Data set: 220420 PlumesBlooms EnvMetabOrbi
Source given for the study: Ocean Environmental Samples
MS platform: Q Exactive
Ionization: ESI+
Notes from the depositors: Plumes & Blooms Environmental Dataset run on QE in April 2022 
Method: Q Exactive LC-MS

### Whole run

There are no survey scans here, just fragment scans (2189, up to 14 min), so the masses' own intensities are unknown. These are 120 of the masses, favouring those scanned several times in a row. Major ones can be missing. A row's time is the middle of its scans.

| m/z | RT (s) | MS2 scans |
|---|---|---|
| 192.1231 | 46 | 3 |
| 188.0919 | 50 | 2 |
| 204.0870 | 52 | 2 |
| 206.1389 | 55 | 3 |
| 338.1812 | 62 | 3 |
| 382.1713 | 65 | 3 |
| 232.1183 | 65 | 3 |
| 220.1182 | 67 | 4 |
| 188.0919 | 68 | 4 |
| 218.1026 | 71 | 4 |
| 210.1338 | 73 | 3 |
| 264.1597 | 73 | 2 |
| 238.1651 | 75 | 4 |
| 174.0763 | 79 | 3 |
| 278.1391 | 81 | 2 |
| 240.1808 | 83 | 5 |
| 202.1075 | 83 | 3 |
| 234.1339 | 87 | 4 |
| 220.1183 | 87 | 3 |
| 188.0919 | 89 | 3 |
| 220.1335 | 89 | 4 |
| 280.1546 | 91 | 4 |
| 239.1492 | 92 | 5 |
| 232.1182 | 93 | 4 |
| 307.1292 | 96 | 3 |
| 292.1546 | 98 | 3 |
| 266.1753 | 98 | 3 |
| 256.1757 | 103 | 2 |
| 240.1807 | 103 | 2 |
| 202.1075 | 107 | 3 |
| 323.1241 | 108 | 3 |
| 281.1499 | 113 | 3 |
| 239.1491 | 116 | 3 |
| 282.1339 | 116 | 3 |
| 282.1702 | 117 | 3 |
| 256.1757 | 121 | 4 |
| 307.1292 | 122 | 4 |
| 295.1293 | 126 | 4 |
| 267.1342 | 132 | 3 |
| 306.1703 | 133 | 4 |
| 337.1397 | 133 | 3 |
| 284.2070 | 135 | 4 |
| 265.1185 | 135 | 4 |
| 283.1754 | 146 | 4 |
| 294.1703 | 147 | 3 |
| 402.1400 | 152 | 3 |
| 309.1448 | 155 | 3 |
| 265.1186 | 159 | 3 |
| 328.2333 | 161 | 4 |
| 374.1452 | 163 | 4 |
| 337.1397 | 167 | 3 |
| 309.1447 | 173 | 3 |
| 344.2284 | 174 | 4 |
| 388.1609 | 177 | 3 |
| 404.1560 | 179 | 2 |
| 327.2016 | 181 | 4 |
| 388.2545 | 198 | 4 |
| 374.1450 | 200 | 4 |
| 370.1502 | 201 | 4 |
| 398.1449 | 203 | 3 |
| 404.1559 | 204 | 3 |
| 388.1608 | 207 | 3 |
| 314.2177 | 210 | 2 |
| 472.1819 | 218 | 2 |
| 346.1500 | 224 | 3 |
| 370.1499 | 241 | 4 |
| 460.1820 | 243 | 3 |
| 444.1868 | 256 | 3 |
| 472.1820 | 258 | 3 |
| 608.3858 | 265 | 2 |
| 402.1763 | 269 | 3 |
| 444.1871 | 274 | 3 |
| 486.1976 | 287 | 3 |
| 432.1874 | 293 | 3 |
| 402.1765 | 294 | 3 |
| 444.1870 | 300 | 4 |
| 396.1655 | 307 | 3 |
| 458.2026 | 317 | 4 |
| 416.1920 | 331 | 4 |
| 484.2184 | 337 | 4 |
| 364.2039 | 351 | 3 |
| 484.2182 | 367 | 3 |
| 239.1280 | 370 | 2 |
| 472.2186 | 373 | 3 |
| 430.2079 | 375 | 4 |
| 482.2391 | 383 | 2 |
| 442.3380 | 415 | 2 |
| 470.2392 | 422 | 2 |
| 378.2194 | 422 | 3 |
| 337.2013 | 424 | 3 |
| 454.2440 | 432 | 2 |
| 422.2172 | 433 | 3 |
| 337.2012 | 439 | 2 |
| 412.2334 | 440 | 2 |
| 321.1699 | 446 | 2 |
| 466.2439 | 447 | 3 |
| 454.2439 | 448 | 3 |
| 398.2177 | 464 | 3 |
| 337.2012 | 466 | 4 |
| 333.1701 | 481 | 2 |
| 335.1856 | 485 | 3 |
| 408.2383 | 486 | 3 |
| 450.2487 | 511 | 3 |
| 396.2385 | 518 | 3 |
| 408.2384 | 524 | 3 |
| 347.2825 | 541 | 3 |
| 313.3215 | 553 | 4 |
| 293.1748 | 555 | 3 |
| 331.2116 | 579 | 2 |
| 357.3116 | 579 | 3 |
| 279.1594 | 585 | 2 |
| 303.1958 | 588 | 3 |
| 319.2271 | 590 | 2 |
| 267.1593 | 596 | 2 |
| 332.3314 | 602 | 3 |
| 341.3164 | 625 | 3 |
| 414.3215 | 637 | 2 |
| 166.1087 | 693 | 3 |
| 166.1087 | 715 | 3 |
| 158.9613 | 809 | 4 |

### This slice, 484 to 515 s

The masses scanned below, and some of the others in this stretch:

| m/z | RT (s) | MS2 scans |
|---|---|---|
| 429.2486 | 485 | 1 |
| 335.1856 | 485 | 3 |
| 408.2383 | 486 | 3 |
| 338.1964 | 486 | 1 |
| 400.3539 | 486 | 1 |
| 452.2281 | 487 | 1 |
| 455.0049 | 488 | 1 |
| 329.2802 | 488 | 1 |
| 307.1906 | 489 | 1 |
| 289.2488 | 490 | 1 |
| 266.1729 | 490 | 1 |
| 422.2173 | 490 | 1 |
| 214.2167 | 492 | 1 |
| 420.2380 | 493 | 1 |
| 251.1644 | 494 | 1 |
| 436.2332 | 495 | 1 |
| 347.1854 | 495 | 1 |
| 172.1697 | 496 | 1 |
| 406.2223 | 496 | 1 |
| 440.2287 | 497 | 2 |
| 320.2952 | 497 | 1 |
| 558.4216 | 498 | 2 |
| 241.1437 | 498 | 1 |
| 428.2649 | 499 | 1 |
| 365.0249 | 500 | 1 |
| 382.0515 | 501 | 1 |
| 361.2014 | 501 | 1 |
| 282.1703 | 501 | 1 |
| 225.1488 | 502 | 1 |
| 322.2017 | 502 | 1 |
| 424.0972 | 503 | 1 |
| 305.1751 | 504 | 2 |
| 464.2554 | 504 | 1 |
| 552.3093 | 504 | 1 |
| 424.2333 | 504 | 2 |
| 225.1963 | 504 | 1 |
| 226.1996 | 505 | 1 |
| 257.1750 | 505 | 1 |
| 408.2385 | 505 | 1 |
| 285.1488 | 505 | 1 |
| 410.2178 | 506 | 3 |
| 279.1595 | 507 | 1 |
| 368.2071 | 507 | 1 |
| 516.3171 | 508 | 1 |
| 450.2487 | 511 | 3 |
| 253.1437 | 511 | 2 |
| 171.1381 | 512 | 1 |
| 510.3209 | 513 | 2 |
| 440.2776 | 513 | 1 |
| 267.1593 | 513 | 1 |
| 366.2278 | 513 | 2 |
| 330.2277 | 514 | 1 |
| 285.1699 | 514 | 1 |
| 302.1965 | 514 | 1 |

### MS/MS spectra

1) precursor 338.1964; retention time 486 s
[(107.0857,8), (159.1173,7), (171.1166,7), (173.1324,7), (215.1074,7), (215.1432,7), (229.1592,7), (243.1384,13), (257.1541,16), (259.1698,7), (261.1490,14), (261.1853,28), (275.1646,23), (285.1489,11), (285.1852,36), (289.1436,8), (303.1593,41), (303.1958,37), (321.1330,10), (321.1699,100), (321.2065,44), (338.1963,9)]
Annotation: Ion C18H28NO5+, likely [M+NH4]+ of C18H24O5; structure open. Estimated probability 0.93.
Annotated peaks:
  107.0857 = C8H11+
  159.1173 = C12H15+
  171.1166 = C13H15+
  173.1324 = C13H17+
  215.1432 = C15H19O+
  229.1592 = C16H21O+
  243.1384 = C16H19O2+
  257.1541 = C17H21O2+
  259.1698 = C17H23O2+ (CH5NO3 lost)
  261.1490 = C16H21O3+ (C2H7NO2 lost)
  261.1853 = C17H25O2+ (CH3NO3 lost)
  275.1646 = C17H23O3+ (CH5NO2 lost)
  285.1489 = C18H21O3+ (2 H2O + NH3 lost)
  289.1436 = C17H21O4+
  303.1593 = C18H23O4+ (H2O + NH3 lost)
  321.1699 = C18H25O5+ (NH3 lost)
  338.1963 = C18H28NO5+ precursor

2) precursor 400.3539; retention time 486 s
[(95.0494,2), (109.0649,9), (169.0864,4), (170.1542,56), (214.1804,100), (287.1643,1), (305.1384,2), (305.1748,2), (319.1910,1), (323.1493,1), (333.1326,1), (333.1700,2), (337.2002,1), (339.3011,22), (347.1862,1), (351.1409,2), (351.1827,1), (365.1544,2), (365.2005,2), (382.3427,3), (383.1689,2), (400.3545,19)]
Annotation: Ion C22H46N3O3+, likely [M+H]+ of C22H45N3O3; structure open. Estimated probability 0.94. Class: Fatty Acyls.
Annotated peaks:
  109.0649 = C7H9O+
  169.0864 = C9H13O3+
  170.1542 = C10H20NO+
  214.1804 = C12H24NO2+
  339.3011 = C20H39N2O2+ (C2H7NO lost)
  400.3545 = C22H46N3O3+ precursor
Chance of each structure for C22H45N3O3 [M+H]+:
  CCCCCCCC(=O)NCCN(CCO)CCNC(=O)CCCCCCC, p=0.21
  CCCCCCCC(=O)NCCNCCN(CCO)C(=O)CCCCCCC (in silico), p=0.03
  something else, p=0.76

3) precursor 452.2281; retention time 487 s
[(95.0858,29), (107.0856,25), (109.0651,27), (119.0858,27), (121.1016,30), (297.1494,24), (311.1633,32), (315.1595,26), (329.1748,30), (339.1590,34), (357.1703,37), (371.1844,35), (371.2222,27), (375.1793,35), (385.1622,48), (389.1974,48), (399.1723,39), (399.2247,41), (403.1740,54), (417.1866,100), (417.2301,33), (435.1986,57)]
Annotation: Composition C23H34NO8+; not identified further. Estimated probability 1.00.
Annotated peaks:
  95.0858 = C7H11+
  107.0856 = C8H11+
  109.0651 = C7H9O+
  119.0858 = C9H11+
  121.1016 = C9H13+
  315.1595 = C19H23O4+
  329.1748 = C20H25O4+
  339.1590 = C21H23O4+
  357.1703 = C21H25O5+
  389.1974 = C22H29O6+ (CH5NO2 lost)
  399.2247 = C20H33NO7+•

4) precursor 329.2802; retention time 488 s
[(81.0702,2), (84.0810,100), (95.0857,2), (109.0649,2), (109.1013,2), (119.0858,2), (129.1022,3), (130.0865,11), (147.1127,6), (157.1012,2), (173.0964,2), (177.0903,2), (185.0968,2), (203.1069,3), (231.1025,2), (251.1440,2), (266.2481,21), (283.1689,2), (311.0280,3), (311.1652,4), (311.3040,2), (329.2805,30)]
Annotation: Formula C18H36N2O3, ion [M+H]+. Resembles Lauroyl Lysine (CCCCCCCCCCCC(=O)NCCCCC(N)C(=O)O) but not peak for peak; possibly an isomer. Chain, branch and double-bond positions are not determined. Compound class: Organic acids and derivatives / Carboxylic acids and derivatives.
Annotated peaks:
  84.0810 = C5H10N+
  129.1022 = C6H13N2O+
  130.0865 = C6H12NO2+
  147.1127 = C6H15N2O2+
  266.2481 = C17H32NO+ (CH5NO2 lost)
  329.2805 = C18H37N2O3+ precursor

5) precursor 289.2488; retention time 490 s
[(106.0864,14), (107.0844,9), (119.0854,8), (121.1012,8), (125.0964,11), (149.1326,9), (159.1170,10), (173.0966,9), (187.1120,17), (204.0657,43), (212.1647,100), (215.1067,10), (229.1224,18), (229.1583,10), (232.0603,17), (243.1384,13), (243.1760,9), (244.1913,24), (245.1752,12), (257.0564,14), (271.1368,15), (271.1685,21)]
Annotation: Tentative composition C15H33N2O3+. A better scan would help confirm this.

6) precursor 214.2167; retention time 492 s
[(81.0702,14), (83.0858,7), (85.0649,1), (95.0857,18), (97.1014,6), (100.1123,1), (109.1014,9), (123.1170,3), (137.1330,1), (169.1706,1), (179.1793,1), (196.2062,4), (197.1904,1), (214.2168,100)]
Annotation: Ion C13H28NO+, likely [M+H]+ of C13H27NO; structure open. Estimated probability 0.98.
Annotated peaks:
  81.0702 = C6H9+
  83.0858 = C6H11+
  85.0649 = C5H9O+
  95.0857 = C7H11+
  97.1014 = C7H13+
  100.1123 = C6H14N+
  109.1014 = C8H13+
  137.1330 = C10H17+
  196.2062 = C13H26N+ (H2O lost)
  197.1904 = C13H25O+ (NH3 lost)
  214.2168 = C13H28NO+ precursor
Chance of each structure for C13H27NO [M+H]+:
  2-aminotridec-4-en-1-ol, CCCCCCCCC=CCC(N)CO, p=0.23
  13-aminotridecan-2-one, CC(=O)CCCCCCCCCCCN, p=0.13
  11-(oxiran-2-yl)undecan-1-amine, NCCCCCCCCCCCC1CO1, p=0.08
  something else, p=0.56

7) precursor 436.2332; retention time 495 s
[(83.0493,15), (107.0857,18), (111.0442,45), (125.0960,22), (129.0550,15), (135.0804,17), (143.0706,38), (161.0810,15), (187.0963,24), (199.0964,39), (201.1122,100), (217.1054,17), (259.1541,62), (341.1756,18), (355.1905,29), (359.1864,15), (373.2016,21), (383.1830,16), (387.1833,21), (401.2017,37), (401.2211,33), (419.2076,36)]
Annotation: Composition C23H34NO7+; not identified further. Estimated probability 0.98.
Annotated peaks:
  83.0493 = C5H7O+
  107.0857 = C8H11+
  111.0442 = C6H7O2+
  125.0960 = C8H13O+
  129.0550 = C6H9O3+
  135.0804 = C9H11O+
  143.0706 = C7H11O3+
  161.0810 = C7H13O4+
  187.0963 = C9H15O4+
  199.0964 = C10H15O4+
  201.1122 = C10H17O4+
  259.1541 = C13H23O5+
  341.1756 = C21H25O4+
  355.1905 = C22H27O4+
  359.1864 = C21H27O5+ (C2H7NO2 lost)
  373.2016 = C22H29O5+ (CH5NO2 lost)
  401.2211 = C23H31NO5+•
  419.2076 = C23H31O7+ (NH3 lost)

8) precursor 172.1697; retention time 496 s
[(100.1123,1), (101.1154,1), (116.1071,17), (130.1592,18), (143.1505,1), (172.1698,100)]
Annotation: Ion C10H22NO+, likely [M+H]+ of C10H21NO; structure open. Estimated probability 0.92. Class: Carboxylic acids and derivatives.
Annotated peaks:
  116.1071 = C6H14NO+ (C4H8 lost)
  130.1592 = C8H20N+ (C2H2O lost)
  172.1698 = C10H22NO+ precursor
Chance of each structure for C10H21NO [M+H]+:
  N,N-Dibutylacetamide, CCCCN(CCCC)C(C)=O, p=0.29
  something else, p=0.71

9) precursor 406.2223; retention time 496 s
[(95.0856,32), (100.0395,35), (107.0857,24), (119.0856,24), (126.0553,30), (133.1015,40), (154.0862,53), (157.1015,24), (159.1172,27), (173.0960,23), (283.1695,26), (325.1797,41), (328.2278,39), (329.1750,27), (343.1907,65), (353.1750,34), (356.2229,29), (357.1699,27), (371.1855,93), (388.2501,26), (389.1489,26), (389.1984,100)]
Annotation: Tentative composition C22H32NO6+. Estimated probability 0.84.
Annotated peaks:
  95.0856 = C7H11+
  107.0857 = C8H11+
  119.0856 = C9H11+
  133.1015 = C10H13+
  154.0862 = C8H12NO2+
  157.1015 = C12H13+
  159.1172 = C12H15+
  173.0960 = C12H13O+
  283.1695 = C19H23O2+
  325.1797 = C21H25O3+
  328.2278 = C21H30NO2+ (CH2O4 lost)
  329.1750 = C20H25O4+ (C2H7NO2 lost)
  343.1907 = C21H27O4+ (CH5NO2 lost)
  353.1750 = C22H25O4+ (2 H2O + NH3 lost)
  357.1699 = C21H25O5+
  371.1855 = C22H27O5+ (H2O + NH3 lost)

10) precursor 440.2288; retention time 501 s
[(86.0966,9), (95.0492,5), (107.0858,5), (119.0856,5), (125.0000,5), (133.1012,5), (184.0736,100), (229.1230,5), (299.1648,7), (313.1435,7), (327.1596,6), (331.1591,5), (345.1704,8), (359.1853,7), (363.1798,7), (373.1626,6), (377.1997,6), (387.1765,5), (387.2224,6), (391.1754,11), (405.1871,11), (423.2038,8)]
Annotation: Tentative formulas, best first: C22H34NO8+ 0.57. If C22H34NO8+: fragments: 391.1754 C21H27O7+, 363.1798 C20H27O6+, 359.1853 C21H27O5+, 345.1704 C20H25O5+, 327.1596 C20H23O4+, 313.1435 C19H21O4+, 299.1648 C19H23O3+, 229.1230 C15H17O2+, 133.1012 C10H13+, 119.0856 C9H11+, 107.0858 C8H11+, 95.0492 C6H7O+.

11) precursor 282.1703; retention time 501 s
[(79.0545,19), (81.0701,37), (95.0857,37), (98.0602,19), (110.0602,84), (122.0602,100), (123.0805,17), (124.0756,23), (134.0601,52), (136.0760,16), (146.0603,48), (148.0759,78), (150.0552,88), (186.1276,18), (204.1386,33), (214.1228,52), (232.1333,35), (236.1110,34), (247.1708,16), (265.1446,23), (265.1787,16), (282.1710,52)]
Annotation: Composition C15H24NO4+; not identified further. Estimated probability 1.00.
Annotated peaks:
  79.0545 = C6H7+
  81.0701 = C6H9+
  95.0857 = C7H11+
  98.0602 = C5H8NO+
  110.0602 = C6H8NO+
  122.0602 = C7H8NO+
  123.0805 = C8H11O+
  124.0756 = C7H10NO+
  134.0601 = C8H8NO+
  136.0760 = C8H10NO+
  146.0603 = C9H8NO+
  148.0759 = C9H10NO+
  150.0552 = C8H8NO2+
  186.1276 = C13H16N+
  204.1386 = C13H18NO+ (C2H6O3 lost)
  214.1228 = C14H16NO+
  232.1333 = C14H18NO2+
  265.1446 = C15H21O4+ (NH3 lost)
  282.1710 = C15H24NO4+ precursor

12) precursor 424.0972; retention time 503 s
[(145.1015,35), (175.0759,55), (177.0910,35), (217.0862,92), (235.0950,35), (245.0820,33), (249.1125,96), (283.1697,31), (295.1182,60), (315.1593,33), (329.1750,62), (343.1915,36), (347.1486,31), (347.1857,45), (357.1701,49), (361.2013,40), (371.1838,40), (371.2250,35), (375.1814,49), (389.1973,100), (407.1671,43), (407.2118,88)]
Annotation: By mass alone: 145.1015 C11H13+.

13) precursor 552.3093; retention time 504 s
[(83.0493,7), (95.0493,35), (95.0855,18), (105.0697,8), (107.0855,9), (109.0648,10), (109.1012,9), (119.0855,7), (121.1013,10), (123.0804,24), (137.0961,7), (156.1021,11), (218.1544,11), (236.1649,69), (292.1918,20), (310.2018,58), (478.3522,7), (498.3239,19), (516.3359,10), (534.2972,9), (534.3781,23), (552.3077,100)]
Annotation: C29H47NO7P+ fits the precursor's mass; [M+H]+ of C29H46NO7P. Structure not assigned.
Annotated peaks:
  83.0493 = C5H7O+
  95.0493 = C6H7O+
  95.0855 = C7H11+
  105.0697 = C8H9+
  107.0855 = C8H11+
  109.0648 = C7H9O+
  109.1012 = C8H13+
  119.0855 = C9H11+
  121.1013 = C9H13+
  123.0804 = C8H11O+
  137.0961 = C9H13O+
  156.1021 = C8H14NO2+
  218.1544 = C14H20NO+
  236.1649 = C14H22NO2+
  292.1918 = C17H26NO3+
  310.2018 = C17H28NO4+
  534.2972 = C29H45NO6P+ (H2O lost)
  552.3077 = C29H47NO7P+ precursor

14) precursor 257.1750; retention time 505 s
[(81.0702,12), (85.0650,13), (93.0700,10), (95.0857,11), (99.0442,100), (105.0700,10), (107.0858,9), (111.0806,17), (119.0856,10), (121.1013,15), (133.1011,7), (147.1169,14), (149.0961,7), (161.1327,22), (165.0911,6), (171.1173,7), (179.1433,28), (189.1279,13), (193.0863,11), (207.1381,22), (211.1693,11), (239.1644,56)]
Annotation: Composition C14H25O4+; not identified further. Estimated probability 1.00.
Annotated peaks:
  81.0702 = C6H9+
  85.0650 = C5H9O+
  93.0700 = C7H9+
  95.0857 = C7H11+
  99.0442 = C5H7O2+
  105.0700 = C8H9+
  107.0858 = C8H11+
  111.0806 = C7H11O+
  119.0856 = C9H11+
  121.1013 = C9H13+
  133.1011 = C10H13+
  147.1169 = C11H15+
  161.1327 = C12H17+
  171.1173 = C13H15+
  179.1433 = C12H19O+ (C2H6O3 lost)
  189.1279 = C13H17O+
  207.1381 = C13H19O2+
  211.1693 = C13H23O2+ (CH2O2 lost)
  239.1644 = C14H23O3+ (H2O lost)

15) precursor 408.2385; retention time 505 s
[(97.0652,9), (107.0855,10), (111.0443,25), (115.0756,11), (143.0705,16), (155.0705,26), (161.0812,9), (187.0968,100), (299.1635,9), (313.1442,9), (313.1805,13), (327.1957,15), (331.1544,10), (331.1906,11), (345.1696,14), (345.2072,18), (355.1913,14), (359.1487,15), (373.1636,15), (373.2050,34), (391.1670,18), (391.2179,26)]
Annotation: Ion C22H34NO6+, likely [M+NH4]+ of C22H30O6; structure open. Estimated probability 0.97.
Annotated peaks:
  97.0652 = C6H9O+
  107.0855 = C8H11+
  111.0443 = C6H7O2+
  115.0756 = C6H11O2+
  143.0705 = C7H11O3+
  155.0705 = C8H11O3+
  161.0812 = C7H13O4+
  187.0968 = C9H15O4+
  313.1442 = C19H21O4+
  313.1805 = C20H25O3+
  327.1957 = C21H27O3+
  331.1544 = C19H23O5+
  331.1906 = C20H27O4+ (C2H7NO2 lost)
  345.1696 = C20H25O5+
  345.2072 = C21H29O4+ (CH5NO2 lost)
  355.1913 = C22H27O4+ (2 H2O + NH3 lost)

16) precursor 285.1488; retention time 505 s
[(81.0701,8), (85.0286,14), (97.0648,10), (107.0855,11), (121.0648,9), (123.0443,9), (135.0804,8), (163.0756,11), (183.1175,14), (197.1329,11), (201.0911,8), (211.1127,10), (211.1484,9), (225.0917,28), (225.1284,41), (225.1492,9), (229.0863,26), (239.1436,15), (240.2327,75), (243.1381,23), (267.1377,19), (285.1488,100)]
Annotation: Composition C18H21O3+; not identified further. Estimated probability 0.99.
Annotated peaks:
  81.0701 = C6H9+
  85.0286 = C4H5O2+
  97.0648 = C6H9O+
  107.0855 = C8H11+
  121.0648 = C8H9O+
  123.0443 = C7H7O2+
  135.0804 = C9H11O+
  163.0756 = C10H11O2+
  183.1175 = C14H15+
  197.1329 = C15H17+ (C3H4O3 lost)
  201.0911 = C13H13O2+ (C5H8O lost)
  211.1127 = C15H15O+ (C3H6O2 lost)
  211.1484 = C16H19+ (C2H2O3 lost)
  225.0917 = C15H13O2+ (C3H8O lost)
  225.1284 = C16H17O+ (C2H4O2 lost)
  229.0863 = C14H13O3+ (C4H8 lost)
  239.1436 = C17H19O+ (CH2O2 lost)
  243.1381 = C16H19O2+ (C2H2O lost)
  267.1377 = C18H19O2+ (H2O lost)
  285.1488 = C18H21O3+ precursor

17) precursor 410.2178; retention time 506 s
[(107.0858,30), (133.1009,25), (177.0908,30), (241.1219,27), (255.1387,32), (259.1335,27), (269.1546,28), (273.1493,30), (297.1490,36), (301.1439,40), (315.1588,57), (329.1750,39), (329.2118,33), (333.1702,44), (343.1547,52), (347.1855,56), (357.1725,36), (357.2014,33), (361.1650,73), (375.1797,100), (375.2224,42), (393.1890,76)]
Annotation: Ion C21H32NO7+, likely [M+NH4]+ of C21H28O7; structure open. Estimated probability 0.94.
Annotated peaks:
  107.0858 = C8H11+
  133.1009 = C10H13+
  177.0908 = C11H13O2+
  259.1335 = C16H19O3+
  269.1546 = C18H21O2+
  273.1493 = C17H21O3+
  297.1490 = C19H21O3+
  301.1439 = C18H21O4+
  315.1588 = C19H23O4+
  329.1750 = C20H25O4+
  333.1702 = C19H25O5+ (C2H7NO2 lost)
  343.1547 = C20H23O5+
  347.1855 = C20H27O5+ (CH5NO2 lost)
  361.1650 = C20H25O6+
  375.1797 = C21H27O6+ (H2O + NH3 lost)

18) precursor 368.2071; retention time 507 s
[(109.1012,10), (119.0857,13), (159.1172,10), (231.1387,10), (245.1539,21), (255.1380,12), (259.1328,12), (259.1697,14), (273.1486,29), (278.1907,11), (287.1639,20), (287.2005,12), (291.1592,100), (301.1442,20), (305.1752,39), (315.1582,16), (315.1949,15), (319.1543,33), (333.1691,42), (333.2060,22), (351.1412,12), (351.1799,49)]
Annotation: Ion C19H30NO6+, likely [M+NH4]+ of C19H26O6; structure open. Estimated probability 0.96.
Annotated peaks:
  109.1012 = C8H13+
  119.0857 = C9H11+
  159.1172 = C12H15+
  231.1387 = C15H19O2+
  245.1539 = C16H21O2+
  255.1380 = C17H19O2+
  259.1328 = C16H19O3+
  259.1697 = C17H23O2+
  273.1486 = C17H21O3+
  287.1639 = C18H23O3+
  291.1592 = C17H23O4+ (C2H7NO2 lost)
  301.1442 = C18H21O4+
  305.1752 = C18H25O4+ (CH5NO2 lost)
  319.1543 = C18H23O5+
  333.1691 = C19H25O5+ (H2O + NH3 lost)
  351.1799 = C19H27O6+ (NH3 lost)

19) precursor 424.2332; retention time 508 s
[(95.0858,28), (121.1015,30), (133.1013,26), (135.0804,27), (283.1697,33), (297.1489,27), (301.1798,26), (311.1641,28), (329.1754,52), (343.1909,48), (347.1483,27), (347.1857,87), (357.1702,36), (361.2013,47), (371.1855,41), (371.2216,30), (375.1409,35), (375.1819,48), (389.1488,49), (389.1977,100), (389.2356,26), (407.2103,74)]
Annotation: Ion C22H34NO7+, likely [M+NH4]+ of C22H30O7; structure open. Estimated probability 0.94.
Annotated peaks:
  95.0858 = C7H11+
  121.1015 = C9H13+
  133.1013 = C10H13+
  135.0804 = C9H11O+
  283.1697 = C19H23O2+
  297.1489 = C19H21O3+
  301.1798 = C19H25O3+
  311.1641 = C20H23O3+
  329.1754 = C20H25O4+
  343.1909 = C21H27O4+
  347.1857 = C20H27O5+ (C2H7NO2 lost)
  357.1702 = C21H25O5+
  361.2013 = C21H29O5+ (CH5NO2 lost)
  371.1855 = C22H27O5+ (2 H2O + NH3 lost)

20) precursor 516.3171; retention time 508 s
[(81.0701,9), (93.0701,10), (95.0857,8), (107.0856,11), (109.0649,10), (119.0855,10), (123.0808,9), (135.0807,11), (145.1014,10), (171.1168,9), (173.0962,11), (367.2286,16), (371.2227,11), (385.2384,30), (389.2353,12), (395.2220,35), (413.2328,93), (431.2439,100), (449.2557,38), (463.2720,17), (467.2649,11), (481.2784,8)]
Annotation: Ion C26H46NO9+, likely [M+NH4]+ of C26H42O9; structure open. Estimated probability 0.98.
Annotated peaks:
  81.0701 = C6H9+
  93.0701 = C7H9+
  95.0857 = C7H11+
  107.0856 = C8H11+
  109.0649 = C7H9O+
  119.0855 = C9H11+
  123.0808 = C8H11O+
  135.0807 = C9H11O+
  145.1014 = C11H13+
  171.1168 = C13H15+
  173.0962 = C12H13O+
  371.2227 = C23H31O4+
  385.2384 = C24H33O4+
  413.2328 = C25H33O5+
  431.2439 = C25H35O6+
  467.2649 = C25H39O8+

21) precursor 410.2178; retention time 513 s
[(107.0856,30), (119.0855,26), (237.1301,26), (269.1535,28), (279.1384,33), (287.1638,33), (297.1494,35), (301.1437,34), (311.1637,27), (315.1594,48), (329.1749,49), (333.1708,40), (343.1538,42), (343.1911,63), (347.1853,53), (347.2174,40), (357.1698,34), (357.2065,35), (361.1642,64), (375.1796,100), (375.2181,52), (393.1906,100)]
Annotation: Ion C21H32NO7+, likely [M+NH4]+ of C21H28O7; structure open. Estimated probability 0.95.
Annotated peaks:
  107.0856 = C8H11+
  119.0855 = C9H11+
  269.1535 = C18H21O2+
  279.1384 = C19H19O2+
  287.1638 = C18H23O3+
  297.1494 = C19H21O3+
  301.1437 = C18H21O4+
  311.1637 = C20H23O3+
  315.1594 = C19H23O4+
  329.1749 = C20H25O4+
  333.1708 = C19H25O5+ (C2H7NO2 lost)
  343.1538 = C20H23O5+
  347.1853 = C20H27O5+ (CH5NO2 lost)
  357.1698 = C21H25O5+ (2 H2O + NH3 lost)
  361.1642 = C20H25O6+
  393.1906 = C21H29O7+ (NH3 lost)

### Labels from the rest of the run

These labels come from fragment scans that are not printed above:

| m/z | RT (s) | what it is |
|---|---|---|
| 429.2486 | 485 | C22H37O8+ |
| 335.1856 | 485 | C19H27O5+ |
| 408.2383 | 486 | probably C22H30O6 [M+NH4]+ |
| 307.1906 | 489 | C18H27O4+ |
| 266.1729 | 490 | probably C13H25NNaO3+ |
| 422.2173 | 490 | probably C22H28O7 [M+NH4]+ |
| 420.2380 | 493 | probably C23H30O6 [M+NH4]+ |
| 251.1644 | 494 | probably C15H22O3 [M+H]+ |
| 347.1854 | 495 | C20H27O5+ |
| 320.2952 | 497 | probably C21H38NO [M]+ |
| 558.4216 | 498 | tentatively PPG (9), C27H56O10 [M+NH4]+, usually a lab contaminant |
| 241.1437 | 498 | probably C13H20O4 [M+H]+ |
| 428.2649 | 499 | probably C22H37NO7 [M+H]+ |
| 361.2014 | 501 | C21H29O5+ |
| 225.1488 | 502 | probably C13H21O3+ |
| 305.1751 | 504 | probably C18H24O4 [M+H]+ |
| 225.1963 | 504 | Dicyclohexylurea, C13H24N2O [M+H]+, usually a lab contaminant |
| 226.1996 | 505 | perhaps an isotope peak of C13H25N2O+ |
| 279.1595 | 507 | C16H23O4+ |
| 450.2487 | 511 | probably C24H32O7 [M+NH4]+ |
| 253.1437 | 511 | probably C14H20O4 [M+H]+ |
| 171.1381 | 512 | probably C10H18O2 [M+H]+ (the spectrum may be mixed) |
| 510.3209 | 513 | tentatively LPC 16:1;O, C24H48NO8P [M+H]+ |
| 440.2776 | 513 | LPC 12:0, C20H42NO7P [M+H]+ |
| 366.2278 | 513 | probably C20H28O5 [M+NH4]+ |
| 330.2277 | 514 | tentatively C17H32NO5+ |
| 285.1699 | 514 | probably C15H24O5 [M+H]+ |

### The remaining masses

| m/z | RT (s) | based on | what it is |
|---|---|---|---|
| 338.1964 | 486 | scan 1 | probably C18H24O5 [M+NH4]+ |
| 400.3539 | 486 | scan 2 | probably C22H45N3O3 [M+H]+ |
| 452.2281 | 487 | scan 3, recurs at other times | C23H34NO8+ (perhaps background, or a peak's tail) |
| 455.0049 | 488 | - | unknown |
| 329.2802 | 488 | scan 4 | tentatively Lauroyl Lysine or an isomer, C18H36N2O3 [M+H]+ |
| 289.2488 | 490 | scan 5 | tentatively C15H33N2O3+ |
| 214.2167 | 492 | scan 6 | probably C13H27NO [M+H]+ |
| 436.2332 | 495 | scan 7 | C23H34NO7+ |
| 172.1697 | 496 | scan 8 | probably C10H21NO [M+H]+ |
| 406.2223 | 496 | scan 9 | tentatively C22H32NO6+ |
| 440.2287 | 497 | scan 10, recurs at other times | unknown (perhaps background, or a peak's tail) |
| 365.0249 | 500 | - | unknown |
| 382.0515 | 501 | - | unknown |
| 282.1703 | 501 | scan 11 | C15H24NO4+ |
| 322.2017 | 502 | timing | probably [M+NH4]+ of the molecule that gives 305.1751 (C18H24O4) |
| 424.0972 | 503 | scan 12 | unknown |
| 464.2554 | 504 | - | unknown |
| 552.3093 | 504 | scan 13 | probably C29H46NO7P [M+H]+ |
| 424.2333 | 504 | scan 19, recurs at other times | probably C22H30O7 [M+NH4]+ (perhaps background, or a peak's tail) |
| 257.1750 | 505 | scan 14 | C14H25O4+ |
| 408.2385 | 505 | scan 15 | probably C22H30O6 [M+NH4]+ |
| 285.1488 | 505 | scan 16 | C18H21O3+ |
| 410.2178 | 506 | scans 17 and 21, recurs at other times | probably C21H28O7 [M+NH4]+ (perhaps background, or a peak's tail) |
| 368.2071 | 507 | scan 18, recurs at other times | probably C19H26O6 [M+NH4]+ (perhaps background, or a peak's tail) |
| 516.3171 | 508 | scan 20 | probably C26H42O9 [M+NH4]+ |
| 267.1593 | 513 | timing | probably [M+H-H2O]+ of the molecule that gives 285.1699 (C15H24O5) |
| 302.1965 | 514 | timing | probably [M+NH4]+ of the molecule that gives 285.1699 (C15H24O5) |

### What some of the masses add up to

- At 504 s, 2 masses probably come from one molecule, C18H24O4: 305.1751 [M+H]+ and 322.2017 [M+NH4]+.
- At 514 s, 3 masses probably come from one molecule, C15H24O5: 285.1699 [M+H]+, 302.1965 [M+NH4]+ and 267.1593 [M+H-H2O]+.